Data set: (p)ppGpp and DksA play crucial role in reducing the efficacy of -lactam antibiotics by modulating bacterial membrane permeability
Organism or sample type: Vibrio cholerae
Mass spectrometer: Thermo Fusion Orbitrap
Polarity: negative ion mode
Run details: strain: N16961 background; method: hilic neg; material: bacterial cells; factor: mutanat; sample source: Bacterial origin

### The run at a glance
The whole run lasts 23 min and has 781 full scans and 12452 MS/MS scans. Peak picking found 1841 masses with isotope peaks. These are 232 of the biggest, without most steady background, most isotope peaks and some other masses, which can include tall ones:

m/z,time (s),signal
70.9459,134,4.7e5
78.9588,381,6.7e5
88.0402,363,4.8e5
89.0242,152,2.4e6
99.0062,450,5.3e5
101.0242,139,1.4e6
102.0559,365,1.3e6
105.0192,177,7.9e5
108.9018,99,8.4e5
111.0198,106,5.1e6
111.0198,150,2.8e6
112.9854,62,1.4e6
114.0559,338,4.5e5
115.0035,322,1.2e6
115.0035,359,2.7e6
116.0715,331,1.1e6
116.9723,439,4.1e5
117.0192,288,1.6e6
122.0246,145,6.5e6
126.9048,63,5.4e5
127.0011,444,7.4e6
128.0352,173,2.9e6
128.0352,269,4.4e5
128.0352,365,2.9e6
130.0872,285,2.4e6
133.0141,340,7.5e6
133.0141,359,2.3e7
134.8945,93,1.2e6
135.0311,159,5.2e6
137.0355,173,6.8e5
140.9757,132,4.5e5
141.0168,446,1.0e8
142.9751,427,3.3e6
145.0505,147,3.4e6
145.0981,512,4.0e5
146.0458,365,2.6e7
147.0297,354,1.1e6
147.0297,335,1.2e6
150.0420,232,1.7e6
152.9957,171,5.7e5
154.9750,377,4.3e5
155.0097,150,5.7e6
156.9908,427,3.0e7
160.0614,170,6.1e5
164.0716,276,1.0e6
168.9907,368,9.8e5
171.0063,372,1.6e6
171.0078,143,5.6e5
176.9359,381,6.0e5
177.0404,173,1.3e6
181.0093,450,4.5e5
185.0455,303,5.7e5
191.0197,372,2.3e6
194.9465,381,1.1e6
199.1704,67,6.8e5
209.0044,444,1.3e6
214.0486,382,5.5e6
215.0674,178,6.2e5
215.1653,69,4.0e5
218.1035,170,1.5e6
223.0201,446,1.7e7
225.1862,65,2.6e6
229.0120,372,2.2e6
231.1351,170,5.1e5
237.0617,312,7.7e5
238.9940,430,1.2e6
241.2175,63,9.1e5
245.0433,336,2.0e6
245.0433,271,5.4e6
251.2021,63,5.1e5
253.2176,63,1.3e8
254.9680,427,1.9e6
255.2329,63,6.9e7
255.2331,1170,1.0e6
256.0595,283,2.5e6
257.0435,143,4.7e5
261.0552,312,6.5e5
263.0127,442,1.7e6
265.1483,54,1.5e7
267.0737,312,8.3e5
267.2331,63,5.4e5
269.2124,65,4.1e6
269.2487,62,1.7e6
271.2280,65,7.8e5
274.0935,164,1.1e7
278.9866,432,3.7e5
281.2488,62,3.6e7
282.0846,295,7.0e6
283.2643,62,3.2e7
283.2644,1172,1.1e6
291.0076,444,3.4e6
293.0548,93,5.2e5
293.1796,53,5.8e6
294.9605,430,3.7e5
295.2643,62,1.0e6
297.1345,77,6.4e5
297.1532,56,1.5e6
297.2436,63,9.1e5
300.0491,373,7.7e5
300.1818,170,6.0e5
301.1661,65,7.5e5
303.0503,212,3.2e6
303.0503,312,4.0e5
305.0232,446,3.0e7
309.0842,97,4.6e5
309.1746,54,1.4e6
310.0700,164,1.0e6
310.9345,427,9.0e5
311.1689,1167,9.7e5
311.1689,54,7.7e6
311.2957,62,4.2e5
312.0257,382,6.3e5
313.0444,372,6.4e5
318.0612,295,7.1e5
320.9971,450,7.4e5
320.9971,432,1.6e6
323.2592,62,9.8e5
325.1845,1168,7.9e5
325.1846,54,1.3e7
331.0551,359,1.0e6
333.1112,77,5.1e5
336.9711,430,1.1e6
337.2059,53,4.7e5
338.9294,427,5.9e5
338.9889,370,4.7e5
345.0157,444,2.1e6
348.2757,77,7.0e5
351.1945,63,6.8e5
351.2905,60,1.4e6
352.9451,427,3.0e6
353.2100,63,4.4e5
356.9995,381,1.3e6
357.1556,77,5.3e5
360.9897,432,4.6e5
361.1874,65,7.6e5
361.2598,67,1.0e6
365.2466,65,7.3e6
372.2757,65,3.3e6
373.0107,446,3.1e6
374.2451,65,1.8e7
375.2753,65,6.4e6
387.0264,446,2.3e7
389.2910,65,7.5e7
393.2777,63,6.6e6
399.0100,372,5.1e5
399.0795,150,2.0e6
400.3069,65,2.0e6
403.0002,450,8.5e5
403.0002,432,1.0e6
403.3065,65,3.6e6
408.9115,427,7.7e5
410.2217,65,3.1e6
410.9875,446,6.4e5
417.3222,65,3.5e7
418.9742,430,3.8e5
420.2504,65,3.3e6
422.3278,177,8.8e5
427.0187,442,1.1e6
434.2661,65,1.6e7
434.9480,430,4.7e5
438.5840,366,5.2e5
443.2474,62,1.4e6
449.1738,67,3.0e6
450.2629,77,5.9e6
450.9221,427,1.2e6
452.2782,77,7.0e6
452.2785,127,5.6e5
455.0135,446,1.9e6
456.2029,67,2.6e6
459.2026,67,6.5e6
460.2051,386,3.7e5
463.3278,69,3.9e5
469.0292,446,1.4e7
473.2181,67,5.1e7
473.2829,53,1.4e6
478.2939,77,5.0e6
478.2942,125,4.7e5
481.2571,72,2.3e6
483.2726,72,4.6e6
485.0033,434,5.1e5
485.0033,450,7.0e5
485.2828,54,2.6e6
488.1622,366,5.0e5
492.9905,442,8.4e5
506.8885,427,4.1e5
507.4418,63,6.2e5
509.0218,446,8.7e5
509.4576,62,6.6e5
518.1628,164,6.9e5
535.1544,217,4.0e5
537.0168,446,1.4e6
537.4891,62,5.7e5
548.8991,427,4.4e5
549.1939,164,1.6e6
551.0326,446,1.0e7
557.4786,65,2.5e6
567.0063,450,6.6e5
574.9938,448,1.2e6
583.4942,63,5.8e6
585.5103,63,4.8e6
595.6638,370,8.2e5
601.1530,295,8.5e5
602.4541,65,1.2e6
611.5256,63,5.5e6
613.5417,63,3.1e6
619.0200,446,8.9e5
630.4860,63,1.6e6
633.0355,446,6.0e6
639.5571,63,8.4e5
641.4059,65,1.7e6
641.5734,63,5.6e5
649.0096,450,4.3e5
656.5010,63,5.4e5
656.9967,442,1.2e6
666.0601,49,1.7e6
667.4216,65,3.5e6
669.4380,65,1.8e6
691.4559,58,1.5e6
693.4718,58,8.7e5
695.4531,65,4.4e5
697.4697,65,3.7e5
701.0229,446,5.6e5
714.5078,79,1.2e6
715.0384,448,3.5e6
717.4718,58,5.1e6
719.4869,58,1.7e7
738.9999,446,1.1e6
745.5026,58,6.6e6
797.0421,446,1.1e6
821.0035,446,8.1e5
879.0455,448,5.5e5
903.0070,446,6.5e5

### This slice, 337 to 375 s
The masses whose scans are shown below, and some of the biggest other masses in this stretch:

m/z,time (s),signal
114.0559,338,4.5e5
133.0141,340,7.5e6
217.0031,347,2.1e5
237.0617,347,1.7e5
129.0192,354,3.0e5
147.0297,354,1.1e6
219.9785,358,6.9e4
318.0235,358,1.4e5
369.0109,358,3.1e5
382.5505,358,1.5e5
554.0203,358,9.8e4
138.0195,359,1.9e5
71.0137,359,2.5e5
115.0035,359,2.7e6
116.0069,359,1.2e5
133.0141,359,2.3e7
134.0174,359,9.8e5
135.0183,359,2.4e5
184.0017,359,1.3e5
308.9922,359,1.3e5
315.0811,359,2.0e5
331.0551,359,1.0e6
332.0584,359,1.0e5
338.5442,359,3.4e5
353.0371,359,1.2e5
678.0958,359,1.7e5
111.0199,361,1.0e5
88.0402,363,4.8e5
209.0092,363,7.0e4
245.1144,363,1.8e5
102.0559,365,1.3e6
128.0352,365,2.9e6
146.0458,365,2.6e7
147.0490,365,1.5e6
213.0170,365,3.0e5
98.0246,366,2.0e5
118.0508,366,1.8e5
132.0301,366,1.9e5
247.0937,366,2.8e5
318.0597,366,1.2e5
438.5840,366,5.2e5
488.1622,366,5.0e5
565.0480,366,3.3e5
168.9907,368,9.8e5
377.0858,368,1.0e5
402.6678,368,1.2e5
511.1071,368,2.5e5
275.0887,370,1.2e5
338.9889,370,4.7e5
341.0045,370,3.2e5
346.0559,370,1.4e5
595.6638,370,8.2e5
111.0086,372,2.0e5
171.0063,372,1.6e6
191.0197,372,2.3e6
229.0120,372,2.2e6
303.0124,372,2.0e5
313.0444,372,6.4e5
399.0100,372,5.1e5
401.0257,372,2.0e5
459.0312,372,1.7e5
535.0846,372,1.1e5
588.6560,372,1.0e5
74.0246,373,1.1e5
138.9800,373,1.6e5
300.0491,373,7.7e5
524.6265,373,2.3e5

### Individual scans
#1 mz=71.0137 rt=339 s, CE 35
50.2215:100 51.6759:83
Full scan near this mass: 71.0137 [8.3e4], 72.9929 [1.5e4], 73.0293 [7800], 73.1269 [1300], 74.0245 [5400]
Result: Composition C3H3O2-; not identified further. Another ion of the same compound would help confirm this. Some main peaks are unassigned, so the spectrum may be mixed.

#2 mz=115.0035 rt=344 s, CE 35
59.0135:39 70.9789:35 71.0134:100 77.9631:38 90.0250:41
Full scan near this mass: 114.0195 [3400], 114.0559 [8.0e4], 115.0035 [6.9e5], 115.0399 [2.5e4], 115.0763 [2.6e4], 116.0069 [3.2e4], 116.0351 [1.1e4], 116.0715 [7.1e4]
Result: C4H3O4-; most likely C4H4O4 as [M-H]-. No structure assigned.
Candidates for C4H4O4 [M-H]-, with the chance of each: 26% Fumaric acid, O=C(O)C=CC(=O)O | 4% oxido-(5-oxooxolan-2-ylidene)oxidanium, O=C1CCC(=[O+][O-])O1 | 70% other
Peak assignments: 71.0134 C3H3O2- loss of CO2 | 59.0135 C2H3O2- loss of C2O2

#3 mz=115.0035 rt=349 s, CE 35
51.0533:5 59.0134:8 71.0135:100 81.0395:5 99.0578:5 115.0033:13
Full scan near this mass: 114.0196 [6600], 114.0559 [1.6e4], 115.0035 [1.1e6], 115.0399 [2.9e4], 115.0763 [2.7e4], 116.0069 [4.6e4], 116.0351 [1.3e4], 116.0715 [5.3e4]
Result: C4H3O4-; most likely C4H4O4 as [M-H]-. No structure assigned.
Candidates for C4H4O4 [M-H]-, with the chance of each: 32% Fumaric acid, O=C(O)C=CC(=O)O | 7% 2-oxooxetane-3-carboxylic acid, O=C(O)C1COC1=O | 5% 3-hydroxy-4-oxobut-2-enoic acid, O=CC(O)=CC(=O)O | 56% other
Peak assignments: 115.0033 C4H3O4- precursor | 71.0135 C3H3O2- loss of CO2 | 59.0134 C2H3O2- loss of C2O2

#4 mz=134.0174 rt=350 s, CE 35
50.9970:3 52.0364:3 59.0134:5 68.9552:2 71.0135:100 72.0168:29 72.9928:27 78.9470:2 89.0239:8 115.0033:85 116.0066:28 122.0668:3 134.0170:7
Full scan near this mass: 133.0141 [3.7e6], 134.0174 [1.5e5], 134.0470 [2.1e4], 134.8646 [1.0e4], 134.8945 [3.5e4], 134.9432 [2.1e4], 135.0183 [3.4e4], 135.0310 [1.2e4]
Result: [M-H]- of C4H6O5, probably Malic acid, O=C(O)CC(O)C(=O)O. What was isolated is the M+1 isotope of that ion.

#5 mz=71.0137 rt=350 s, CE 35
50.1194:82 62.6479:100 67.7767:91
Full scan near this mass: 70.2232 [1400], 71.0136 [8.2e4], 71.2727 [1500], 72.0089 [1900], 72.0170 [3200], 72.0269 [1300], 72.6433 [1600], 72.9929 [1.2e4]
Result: Comes out with scan 2, whose fragments include this mass, so it may be a piece formed before the scan. Going by this scan only: Composition C3H3O2-; not identified further. May be an in-source fragment. Some main peaks are unassigned, so the spectrum may be mixed.

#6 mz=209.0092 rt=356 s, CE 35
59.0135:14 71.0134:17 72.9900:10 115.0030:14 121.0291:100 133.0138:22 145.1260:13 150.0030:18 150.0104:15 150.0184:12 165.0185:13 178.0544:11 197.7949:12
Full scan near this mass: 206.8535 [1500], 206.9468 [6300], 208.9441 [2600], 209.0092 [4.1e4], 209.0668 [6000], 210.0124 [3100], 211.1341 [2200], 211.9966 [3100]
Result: C9H5O6-; most likely C9H6O6 as [M-H]-. No structure assigned.

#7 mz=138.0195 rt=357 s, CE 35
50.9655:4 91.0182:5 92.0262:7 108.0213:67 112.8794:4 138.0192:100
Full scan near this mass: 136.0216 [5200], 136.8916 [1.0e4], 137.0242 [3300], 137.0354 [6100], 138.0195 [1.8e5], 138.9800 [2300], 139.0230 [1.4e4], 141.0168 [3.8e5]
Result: C6H4NO3-; most likely C6H5NO3 as [M-H]-. No structure assigned.

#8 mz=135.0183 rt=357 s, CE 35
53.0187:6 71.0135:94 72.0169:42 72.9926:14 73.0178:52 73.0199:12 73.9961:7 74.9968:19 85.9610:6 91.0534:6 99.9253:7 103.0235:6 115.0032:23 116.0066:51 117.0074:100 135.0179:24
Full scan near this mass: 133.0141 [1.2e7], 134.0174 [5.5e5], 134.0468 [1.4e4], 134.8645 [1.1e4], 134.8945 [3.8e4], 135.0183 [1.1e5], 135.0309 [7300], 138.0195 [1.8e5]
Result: Precursor loses H2O to 117.0074, C2H4O2 to 74.9968.

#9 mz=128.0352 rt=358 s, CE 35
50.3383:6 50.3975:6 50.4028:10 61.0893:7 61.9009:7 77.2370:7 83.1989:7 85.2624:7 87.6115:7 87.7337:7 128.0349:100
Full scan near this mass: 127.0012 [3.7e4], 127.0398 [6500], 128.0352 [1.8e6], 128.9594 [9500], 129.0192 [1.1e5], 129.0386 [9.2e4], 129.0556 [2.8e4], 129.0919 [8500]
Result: Composition C5H6NO3-; not identified further. Another ion of the same compound would help confirm this.

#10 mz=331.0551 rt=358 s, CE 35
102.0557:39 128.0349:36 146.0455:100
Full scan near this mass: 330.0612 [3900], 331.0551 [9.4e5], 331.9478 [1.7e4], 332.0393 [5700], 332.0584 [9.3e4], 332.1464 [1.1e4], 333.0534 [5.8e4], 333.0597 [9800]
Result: Tentative composition C8H16N2O10P-. Another ion of the same compound would help confirm this.
Peak assignments: 146.0455 C5H8NO4- | 128.0349 C5H6NO3- | 102.0557 C4H8NO2-

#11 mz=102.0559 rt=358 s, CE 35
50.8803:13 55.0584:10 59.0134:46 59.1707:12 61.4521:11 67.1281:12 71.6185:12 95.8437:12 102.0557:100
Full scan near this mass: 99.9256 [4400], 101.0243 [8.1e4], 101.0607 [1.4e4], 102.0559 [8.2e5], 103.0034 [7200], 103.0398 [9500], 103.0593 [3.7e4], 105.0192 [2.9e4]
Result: Composition C4H8NO2-; not identified further. A better scan would help confirm this.

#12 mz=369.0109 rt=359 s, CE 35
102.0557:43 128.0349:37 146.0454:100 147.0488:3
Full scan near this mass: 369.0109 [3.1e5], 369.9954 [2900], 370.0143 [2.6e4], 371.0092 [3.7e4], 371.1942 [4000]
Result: No confident match or formula.

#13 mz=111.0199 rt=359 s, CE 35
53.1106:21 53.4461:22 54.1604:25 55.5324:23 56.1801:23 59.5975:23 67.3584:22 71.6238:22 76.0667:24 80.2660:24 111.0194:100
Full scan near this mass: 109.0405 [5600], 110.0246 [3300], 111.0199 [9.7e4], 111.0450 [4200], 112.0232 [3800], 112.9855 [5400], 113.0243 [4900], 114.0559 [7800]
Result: Tentative composition C4H3N2O2-. May be an in-source fragment. Some main peaks are unassigned, so the spectrum may be mixed.

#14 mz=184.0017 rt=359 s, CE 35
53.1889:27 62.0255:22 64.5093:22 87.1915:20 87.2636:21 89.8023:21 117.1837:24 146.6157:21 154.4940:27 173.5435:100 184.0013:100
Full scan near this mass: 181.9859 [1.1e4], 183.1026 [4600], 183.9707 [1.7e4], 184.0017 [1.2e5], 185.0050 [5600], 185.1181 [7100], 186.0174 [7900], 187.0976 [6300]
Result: Tentative composition C3H7NO6P-. A better scan would help confirm this. Some main peaks are unassigned, so the spectrum may be mixed.

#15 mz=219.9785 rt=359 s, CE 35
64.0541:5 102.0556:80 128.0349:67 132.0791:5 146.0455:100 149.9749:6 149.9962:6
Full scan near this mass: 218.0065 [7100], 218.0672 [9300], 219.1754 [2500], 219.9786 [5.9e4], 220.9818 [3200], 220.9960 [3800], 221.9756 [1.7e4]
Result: Composition C3H8ClNO6P-; not identified further. Another ion of the same compound would help confirm this. Some main peaks are unassigned, so the spectrum may be mixed.

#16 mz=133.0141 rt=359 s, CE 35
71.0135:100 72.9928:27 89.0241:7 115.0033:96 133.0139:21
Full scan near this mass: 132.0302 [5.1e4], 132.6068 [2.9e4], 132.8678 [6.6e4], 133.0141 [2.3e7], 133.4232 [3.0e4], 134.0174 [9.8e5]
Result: Composition C4H5O5-; not identified further. Class: Hydroxy acids and derivatives.
Peak assignments: 133.0139 C4H5O5- precursor | 115.0033 C4H3O4- loss of H2O | 89.0241 C3H5O3- loss of CO2 | 72.9928 C2HO3- loss of C2H4O2 | 71.0135 C3H3O2- loss of CH2O3

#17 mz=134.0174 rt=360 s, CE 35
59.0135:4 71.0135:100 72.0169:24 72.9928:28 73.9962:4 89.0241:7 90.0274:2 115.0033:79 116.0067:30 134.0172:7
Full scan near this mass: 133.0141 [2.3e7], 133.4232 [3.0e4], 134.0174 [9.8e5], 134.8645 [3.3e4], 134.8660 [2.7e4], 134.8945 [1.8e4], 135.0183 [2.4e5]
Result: [M-H]- of C4H6O5, probably Malic acid, O=C(O)CC(O)C(=O)O. What was isolated is the M+1 isotope of that ion.

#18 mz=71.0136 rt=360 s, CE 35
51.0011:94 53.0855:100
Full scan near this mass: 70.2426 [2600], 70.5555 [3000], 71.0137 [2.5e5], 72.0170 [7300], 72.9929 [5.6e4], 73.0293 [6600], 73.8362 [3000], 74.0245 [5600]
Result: This mass peaks at the same time as that of scan 2, whose fragments include this mass, so it may be a piece formed before the scan. Without that clue: Composition C3H3O2-; not identified further. May be an in-source fragment. Some main peaks are unassigned, so the spectrum may be mixed.

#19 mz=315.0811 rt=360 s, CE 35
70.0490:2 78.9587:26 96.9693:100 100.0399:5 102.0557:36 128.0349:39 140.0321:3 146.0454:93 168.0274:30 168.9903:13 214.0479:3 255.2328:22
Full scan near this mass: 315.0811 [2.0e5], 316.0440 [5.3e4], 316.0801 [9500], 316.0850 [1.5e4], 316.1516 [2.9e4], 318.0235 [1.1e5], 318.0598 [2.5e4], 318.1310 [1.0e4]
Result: Composition C10H16N2NaO8-; not identified further. Class: Carboxylic acids and derivatives. Another ion of the same compound would help confirm this.
Peak assignments: 168.0274 C5H7NNaO4- | 146.0454 C5H8NO4- | 128.0349 C5H6NO3- | 102.0557 C4H8NO2- | 100.0399 C4H6NO2-

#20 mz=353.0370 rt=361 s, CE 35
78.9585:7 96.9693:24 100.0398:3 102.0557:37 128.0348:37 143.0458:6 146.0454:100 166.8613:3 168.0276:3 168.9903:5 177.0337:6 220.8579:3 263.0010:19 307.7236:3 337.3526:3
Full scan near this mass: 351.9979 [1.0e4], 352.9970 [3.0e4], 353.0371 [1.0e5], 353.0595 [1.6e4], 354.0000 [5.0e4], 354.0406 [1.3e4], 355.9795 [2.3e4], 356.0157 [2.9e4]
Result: No confident match or formula.

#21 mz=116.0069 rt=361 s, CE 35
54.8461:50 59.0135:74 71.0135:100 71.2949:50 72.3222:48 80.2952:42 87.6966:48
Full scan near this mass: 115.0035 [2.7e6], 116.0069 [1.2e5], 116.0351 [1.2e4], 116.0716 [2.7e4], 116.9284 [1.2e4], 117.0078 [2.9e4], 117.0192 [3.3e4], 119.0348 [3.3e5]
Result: Tentative composition C4H3O4-. What was isolated is the M+1 isotope of that ion.

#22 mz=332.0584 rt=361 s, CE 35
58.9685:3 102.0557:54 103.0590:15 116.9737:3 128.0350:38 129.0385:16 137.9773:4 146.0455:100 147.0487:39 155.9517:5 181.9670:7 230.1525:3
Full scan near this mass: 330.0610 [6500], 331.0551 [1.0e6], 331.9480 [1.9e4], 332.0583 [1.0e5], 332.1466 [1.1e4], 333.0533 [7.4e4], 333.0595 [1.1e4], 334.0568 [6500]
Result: No annotation.

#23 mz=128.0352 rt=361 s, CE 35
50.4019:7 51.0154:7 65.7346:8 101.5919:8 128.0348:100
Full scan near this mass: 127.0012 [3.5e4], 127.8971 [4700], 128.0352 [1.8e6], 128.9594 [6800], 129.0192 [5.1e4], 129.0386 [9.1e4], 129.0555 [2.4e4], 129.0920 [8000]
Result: Composition C5H6NO3-; not identified further. Another ion of the same compound would help confirm this.

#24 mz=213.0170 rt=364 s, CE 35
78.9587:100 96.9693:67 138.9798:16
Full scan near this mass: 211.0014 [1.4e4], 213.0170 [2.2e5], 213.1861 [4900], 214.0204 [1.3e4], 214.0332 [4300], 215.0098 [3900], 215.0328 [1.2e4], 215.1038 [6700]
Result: Composition C5H10O7P-; not identified further.
Peak assignments: 138.9798 C2H4O5P- loss of C3H6O2 | 96.9693 H2O4P- | 78.9587 O3P-

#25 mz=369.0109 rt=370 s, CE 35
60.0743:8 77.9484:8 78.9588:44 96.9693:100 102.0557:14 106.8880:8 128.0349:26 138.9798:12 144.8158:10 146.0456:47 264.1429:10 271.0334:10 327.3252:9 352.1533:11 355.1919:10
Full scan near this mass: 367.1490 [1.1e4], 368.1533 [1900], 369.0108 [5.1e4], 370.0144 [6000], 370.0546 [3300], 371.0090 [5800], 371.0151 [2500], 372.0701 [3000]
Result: No annotation.

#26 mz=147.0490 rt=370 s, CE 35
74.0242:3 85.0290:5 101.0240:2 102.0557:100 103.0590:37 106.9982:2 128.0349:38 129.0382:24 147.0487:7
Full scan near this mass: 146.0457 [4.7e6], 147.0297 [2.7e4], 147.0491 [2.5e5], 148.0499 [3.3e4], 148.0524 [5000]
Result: C5H8NO4-; most likely C5H9NO4 as [M-H]-. No structure assigned. What was isolated is the M+1 isotope of that ion.

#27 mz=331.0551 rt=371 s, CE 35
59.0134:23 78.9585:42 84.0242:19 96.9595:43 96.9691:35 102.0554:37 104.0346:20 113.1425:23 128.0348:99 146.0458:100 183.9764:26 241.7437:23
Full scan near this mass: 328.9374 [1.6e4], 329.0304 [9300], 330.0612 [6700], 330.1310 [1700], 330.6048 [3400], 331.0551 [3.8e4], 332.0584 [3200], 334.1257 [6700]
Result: Tentative composition C8H16N2O10P-. Another ion of the same compound would help confirm this.
Peak assignments: 146.0458 C5H8NO4- | 128.0348 C5H6NO3- | 104.0346 C3H6NO3- | 102.0554 C4H8NO2- | 96.9691 H2O4P- | 78.9585 O3P- | 59.0134 C2H3O2-

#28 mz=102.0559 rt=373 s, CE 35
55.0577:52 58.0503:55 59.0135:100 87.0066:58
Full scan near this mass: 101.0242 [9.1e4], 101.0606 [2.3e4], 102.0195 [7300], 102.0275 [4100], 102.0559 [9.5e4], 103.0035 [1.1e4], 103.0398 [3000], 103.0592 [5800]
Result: Composition C4H8NO2-; not identified further. May be an in-source fragment. Some main peaks are unassigned, so the spectrum may be mixed.

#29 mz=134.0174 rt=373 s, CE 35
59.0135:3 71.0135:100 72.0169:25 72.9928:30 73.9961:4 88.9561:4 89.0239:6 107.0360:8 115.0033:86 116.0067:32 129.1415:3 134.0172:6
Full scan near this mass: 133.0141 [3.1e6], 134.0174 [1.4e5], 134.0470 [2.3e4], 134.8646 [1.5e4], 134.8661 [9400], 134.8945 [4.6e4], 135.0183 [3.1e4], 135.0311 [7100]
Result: [M-H]- of C4H6O5, probably Malic acid, O=C(O)CC(O)C(=O)O. What was isolated is the M+1 isotope of that ion.

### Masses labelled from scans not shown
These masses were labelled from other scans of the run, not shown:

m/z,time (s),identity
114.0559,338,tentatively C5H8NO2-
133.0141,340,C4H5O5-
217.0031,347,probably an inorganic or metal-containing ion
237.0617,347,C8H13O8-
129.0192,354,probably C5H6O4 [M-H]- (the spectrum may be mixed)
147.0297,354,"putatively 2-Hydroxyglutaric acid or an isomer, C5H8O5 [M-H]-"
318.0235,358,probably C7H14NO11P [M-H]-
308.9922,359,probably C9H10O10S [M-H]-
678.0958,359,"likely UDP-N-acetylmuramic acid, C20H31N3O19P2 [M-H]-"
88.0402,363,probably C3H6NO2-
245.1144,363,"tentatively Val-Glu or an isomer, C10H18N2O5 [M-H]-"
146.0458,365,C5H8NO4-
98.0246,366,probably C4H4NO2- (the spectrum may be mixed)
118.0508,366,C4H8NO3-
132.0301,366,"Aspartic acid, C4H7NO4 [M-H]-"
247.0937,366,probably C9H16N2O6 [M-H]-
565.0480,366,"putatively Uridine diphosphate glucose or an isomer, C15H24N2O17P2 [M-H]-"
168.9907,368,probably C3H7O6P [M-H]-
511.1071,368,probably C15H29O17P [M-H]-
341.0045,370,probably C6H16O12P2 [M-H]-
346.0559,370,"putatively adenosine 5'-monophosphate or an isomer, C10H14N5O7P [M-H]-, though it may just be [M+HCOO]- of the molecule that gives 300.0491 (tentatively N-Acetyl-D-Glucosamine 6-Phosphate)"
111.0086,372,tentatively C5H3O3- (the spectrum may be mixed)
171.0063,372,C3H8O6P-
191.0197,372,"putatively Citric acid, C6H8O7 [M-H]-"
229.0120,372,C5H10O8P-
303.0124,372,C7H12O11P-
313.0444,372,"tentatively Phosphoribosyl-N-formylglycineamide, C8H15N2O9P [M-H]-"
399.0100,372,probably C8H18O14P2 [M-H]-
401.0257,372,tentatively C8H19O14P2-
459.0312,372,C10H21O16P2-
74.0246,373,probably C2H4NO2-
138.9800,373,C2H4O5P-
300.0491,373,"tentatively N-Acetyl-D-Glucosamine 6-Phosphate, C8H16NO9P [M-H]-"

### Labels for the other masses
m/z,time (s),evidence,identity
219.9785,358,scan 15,probably C3H8ClNO6P- (the spectrum may be mixed)
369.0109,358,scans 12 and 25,unknown
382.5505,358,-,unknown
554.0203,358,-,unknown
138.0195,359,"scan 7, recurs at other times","probably C6H5NO3 [M-H]- (perhaps background, or a peak's tail)"
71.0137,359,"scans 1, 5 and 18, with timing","C3H3O2-, probably an in-source fragment of the molecule that gives 133.0141 (C4H5O5-)"
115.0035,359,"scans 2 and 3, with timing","C4H3O4-, probably an in-source fragment of the molecule that gives 133.0141 (C4H5O5-)"
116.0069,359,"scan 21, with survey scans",probably an isotope peak of 115.0035
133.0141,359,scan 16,C4H5O5-
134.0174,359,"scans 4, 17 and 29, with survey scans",probably an isotope peak of 133.0141
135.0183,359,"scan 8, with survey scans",probably an isotope peak of 133.0141
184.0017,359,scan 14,tentatively C3H7NO6P- (the spectrum may be mixed)
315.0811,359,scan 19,probably C10H16N2NaO8-
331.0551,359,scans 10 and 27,tentatively C8H16N2O10P-
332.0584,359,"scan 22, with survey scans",probably an isotope peak of 331.0551
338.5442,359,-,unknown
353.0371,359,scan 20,unknown
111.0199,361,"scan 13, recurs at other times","tentatively C4H3N2O2- (the spectrum may be mixed) (perhaps background, or a peak's tail)"
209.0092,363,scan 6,probably C9H6O6 [M-H]-
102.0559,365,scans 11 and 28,probably C4H8NO2-
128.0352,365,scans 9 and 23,probably C5H6NO3-
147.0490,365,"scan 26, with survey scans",probably an isotope peak of 146.0458
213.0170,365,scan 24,C5H10O7P-
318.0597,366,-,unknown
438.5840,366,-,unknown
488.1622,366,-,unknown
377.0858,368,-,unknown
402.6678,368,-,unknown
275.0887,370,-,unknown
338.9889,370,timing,probably [2M-H]- of the molecule that gives 168.9907 (C3H7O6P)
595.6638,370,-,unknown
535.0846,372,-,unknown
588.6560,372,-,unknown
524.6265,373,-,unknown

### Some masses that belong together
- At 368 s, 2 masses probably come from one molecule, C3H7O6P: 168.9907 [M-H]- and 338.9889 [2M-H]-.